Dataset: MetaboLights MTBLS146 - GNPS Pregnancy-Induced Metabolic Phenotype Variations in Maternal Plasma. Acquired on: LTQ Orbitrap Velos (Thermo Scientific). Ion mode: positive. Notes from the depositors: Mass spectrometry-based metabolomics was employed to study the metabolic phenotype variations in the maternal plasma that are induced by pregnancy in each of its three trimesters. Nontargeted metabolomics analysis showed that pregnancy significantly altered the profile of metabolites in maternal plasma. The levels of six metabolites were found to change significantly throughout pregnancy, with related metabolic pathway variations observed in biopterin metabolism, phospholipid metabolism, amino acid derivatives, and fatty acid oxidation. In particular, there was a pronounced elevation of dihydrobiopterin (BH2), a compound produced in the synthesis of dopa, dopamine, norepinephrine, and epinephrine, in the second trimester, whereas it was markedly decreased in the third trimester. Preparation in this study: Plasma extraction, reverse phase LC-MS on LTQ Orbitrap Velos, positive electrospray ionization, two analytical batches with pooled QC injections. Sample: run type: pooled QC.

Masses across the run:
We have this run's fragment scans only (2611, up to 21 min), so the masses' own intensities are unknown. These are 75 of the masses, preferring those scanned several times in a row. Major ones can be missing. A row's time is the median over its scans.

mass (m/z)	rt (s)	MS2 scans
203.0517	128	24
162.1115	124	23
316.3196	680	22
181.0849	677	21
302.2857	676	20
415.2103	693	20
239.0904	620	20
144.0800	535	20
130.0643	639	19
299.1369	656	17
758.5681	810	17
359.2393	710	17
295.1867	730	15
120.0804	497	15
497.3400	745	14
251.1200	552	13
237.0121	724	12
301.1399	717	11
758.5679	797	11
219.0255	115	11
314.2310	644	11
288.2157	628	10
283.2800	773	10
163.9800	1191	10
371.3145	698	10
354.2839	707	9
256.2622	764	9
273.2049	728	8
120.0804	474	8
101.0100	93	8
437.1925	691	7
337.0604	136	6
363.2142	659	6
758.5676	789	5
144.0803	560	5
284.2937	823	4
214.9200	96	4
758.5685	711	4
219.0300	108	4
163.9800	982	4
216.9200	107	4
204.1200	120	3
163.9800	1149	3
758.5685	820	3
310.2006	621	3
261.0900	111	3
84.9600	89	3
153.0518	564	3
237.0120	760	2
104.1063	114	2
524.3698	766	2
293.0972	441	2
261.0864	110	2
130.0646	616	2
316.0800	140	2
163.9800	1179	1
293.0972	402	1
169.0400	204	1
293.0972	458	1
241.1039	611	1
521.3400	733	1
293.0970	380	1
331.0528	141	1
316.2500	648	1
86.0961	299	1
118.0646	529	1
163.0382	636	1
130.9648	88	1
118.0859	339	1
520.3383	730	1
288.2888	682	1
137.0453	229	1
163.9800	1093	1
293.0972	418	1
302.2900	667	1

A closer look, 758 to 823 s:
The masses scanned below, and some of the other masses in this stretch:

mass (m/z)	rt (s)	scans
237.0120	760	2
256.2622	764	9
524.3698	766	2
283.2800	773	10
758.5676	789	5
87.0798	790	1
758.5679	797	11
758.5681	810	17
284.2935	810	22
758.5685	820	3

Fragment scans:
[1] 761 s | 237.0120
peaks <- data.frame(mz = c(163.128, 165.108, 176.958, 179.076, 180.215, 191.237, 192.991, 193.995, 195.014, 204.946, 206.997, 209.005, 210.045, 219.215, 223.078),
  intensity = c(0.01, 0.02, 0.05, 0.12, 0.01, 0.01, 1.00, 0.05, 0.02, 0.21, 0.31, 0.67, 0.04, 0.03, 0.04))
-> Likely inorganic or metal-containing ion. A better scan would help confirm this. Confidence 0.73.

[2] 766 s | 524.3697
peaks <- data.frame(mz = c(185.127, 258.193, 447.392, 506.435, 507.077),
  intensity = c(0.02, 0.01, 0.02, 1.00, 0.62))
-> Best ion formula, uncertain: C26H55NO7P+. A better scan would help confirm this. Much of the strong signal is not assigned to this ion.

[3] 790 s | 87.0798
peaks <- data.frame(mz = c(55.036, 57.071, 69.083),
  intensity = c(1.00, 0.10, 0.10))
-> Ion formula C5H11O+; adduct and structure open. A better scan would help confirm this. Much of the strong signal is not assigned to this ion.

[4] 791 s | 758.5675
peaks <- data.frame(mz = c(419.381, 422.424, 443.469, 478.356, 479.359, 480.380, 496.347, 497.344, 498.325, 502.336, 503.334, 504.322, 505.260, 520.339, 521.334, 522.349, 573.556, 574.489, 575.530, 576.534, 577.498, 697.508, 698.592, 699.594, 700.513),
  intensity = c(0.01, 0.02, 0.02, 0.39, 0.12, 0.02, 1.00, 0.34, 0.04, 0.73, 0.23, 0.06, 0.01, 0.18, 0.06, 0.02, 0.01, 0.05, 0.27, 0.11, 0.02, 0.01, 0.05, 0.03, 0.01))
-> Best ion formula, uncertain: C42H81NO8P+.

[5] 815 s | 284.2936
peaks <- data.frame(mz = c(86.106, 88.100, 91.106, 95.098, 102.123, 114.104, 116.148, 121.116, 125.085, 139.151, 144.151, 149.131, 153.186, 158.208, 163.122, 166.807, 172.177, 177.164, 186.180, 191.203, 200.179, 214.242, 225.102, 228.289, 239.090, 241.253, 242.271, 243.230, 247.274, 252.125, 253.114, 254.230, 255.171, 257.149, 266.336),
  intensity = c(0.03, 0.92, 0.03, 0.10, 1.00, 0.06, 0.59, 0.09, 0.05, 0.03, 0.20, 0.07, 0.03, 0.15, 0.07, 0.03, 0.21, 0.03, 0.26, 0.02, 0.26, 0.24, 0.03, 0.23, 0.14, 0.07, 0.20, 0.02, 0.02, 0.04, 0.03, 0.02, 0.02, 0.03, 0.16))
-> Best ion formula, uncertain: C18H38NO+. A better scan would help confirm this. Much of the strong signal is not assigned to this ion.

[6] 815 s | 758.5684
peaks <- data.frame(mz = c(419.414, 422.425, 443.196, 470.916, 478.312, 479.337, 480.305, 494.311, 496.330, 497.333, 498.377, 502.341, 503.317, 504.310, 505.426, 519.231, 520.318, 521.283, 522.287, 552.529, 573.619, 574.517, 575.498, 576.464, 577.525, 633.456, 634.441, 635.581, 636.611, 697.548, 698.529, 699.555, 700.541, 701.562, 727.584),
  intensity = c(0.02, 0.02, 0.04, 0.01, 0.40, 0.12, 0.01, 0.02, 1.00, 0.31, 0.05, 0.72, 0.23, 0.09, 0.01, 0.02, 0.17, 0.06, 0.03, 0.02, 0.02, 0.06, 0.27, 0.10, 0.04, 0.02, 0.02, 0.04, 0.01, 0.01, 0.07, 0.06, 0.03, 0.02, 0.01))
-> Best ion formula, uncertain: C42H81NO8P+. A better scan would help confirm this.

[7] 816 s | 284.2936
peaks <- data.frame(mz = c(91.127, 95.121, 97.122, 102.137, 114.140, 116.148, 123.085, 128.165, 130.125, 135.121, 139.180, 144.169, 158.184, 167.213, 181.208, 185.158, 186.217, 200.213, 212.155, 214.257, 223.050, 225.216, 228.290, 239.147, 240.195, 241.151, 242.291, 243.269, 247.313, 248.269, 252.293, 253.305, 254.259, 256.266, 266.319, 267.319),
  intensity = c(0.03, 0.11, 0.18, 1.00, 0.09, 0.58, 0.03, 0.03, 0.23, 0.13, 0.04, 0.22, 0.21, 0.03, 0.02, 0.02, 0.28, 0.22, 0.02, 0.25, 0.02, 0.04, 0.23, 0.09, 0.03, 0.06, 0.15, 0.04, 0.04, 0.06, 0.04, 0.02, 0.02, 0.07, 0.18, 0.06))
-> Best ion formula, uncertain: C18H38NO+. A better scan would help confirm this. Much of the strong signal is not assigned to this ion.

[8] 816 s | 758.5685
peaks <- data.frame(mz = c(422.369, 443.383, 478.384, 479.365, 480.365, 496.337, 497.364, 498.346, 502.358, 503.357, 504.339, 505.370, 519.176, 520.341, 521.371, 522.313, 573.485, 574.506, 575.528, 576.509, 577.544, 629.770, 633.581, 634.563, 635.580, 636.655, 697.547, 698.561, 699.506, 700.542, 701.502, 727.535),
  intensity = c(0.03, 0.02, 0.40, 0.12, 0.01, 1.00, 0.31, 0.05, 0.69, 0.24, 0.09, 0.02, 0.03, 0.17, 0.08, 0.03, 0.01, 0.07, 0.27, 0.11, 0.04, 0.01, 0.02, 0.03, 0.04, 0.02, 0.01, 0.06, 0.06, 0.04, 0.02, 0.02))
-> Tentatively the lipid PC 34:2 (C42H80NO8P, [M+H]+). A better scan would help confirm this. Confidence 0.55.
Fragment ions:
479.365: C29H52O3P+
496.337: C24H51NO7P+
520.341: C26H51NO7P+

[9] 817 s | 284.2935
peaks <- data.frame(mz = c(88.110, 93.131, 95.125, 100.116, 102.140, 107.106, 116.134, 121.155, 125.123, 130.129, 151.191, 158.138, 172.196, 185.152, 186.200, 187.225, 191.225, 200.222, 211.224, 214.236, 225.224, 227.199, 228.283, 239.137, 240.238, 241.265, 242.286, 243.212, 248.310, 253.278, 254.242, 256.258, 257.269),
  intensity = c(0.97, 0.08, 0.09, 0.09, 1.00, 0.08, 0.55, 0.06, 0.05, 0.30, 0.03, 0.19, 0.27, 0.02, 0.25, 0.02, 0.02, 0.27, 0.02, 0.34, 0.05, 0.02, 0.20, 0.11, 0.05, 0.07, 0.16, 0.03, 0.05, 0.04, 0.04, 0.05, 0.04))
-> Best ion formula, uncertain: C18H38NO+. A better scan would help confirm this. Much of the strong signal is not assigned to this ion.

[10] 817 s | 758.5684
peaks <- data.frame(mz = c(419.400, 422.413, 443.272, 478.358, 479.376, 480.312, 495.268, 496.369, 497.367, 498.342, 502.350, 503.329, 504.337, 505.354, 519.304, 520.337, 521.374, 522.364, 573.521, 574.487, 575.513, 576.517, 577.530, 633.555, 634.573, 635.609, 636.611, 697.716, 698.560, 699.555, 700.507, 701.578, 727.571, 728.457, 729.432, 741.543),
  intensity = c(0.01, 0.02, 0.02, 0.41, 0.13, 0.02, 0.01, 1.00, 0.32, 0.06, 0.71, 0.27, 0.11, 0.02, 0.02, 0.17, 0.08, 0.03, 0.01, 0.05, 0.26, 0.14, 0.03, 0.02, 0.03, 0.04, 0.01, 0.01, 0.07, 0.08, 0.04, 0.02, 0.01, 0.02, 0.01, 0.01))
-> Best ion formula, uncertain: C42H81NO8P+. A better scan would help confirm this. Confidence 0.77.
Fragment ions:
479.376: C29H51O5+
502.350: C23H53NO8P+
520.337: C26H51NO7P+
575.513: C34H72O4P+

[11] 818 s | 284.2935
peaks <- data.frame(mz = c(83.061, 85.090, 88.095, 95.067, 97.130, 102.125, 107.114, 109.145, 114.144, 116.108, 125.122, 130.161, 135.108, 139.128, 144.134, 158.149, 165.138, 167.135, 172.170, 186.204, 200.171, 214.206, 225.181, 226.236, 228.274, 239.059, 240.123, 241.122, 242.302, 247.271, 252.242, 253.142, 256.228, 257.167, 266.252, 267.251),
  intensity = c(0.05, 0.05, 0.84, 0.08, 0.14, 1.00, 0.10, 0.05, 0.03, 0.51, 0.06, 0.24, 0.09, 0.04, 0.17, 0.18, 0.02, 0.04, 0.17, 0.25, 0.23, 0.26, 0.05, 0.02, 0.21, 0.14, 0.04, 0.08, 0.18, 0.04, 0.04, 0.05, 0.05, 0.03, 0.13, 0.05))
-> Best ion formula, uncertain: C18H38NO+. A better scan would help confirm this. Much of the strong signal is not assigned to this ion.

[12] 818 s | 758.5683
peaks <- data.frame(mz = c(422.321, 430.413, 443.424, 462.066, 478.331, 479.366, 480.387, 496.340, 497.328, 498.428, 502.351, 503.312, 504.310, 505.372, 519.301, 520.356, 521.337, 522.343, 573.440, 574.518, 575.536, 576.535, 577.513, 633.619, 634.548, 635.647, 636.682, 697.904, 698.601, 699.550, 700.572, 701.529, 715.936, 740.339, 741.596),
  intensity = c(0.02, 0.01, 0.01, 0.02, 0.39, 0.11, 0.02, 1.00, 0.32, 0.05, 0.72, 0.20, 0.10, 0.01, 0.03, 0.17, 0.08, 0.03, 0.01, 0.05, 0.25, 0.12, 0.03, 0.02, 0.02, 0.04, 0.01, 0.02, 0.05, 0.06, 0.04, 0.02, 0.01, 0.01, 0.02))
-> Best ion formula, uncertain: C42H81NO8P+. A better scan would help confirm this. Confidence 0.66.
Fragment ions:
478.331: C24H49NO6P+
479.366: C29H52O3P+
496.340: C24H51NO7P+
502.351: C23H53NO8P+
503.312: C26H48O7P+
504.310: C25H47NO7P+
574.518: C37H68NO3+
576.535: C37H70NO3+

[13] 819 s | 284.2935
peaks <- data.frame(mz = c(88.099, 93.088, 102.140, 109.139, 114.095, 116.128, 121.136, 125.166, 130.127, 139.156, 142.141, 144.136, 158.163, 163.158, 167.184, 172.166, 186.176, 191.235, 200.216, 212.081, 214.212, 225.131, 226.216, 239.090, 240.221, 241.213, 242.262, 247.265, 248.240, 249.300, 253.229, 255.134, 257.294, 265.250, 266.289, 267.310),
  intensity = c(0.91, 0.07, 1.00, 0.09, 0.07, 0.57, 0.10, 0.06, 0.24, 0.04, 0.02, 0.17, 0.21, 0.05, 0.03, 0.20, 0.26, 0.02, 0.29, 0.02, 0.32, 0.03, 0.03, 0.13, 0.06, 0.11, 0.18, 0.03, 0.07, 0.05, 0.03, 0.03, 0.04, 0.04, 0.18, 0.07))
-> Best ion formula, uncertain: C18H38NO+. A better scan would help confirm this. Much of the strong signal is not assigned to this ion.

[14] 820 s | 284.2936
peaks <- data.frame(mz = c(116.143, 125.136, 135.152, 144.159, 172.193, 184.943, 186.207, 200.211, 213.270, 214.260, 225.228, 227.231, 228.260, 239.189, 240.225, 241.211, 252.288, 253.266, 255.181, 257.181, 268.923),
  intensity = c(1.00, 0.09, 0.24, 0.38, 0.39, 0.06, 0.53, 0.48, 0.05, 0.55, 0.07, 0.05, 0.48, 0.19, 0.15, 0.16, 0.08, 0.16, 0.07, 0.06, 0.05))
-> Best ion formula, uncertain: C18H38NO+. Much of the strong signal is not assigned to this ion.

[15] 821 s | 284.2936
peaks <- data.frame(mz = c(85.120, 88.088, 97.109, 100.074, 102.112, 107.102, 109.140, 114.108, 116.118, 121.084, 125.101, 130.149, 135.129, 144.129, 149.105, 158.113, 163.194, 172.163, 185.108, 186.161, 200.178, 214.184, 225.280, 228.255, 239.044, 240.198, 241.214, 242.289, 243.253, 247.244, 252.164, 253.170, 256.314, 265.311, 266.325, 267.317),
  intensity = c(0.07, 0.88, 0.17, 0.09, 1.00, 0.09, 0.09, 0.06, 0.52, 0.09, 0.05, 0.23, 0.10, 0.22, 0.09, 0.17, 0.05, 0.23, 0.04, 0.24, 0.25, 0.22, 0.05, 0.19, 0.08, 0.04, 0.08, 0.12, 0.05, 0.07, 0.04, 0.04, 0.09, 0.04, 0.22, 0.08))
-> Best ion formula, uncertain: C18H38NO+. A better scan would help confirm this. Much of the strong signal is not assigned to this ion.

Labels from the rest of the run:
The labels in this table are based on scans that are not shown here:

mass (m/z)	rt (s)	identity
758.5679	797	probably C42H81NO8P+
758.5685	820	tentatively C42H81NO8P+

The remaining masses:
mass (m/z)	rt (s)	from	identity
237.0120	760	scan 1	probably an inorganic or metal-containing ion
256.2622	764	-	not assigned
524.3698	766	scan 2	tentatively C26H55NO7P+ (the spectrum may be mixed)
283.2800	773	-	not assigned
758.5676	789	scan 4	tentatively C42H81NO8P+
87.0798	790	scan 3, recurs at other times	probably C5H11O+ (the spectrum may be mixed) (perhaps background, or a peak's tail)
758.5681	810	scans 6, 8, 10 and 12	tentatively PC 34:2, C42H80NO8P [M+H]+
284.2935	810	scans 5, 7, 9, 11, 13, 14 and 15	tentatively C18H38NO+ (the spectrum may be mixed)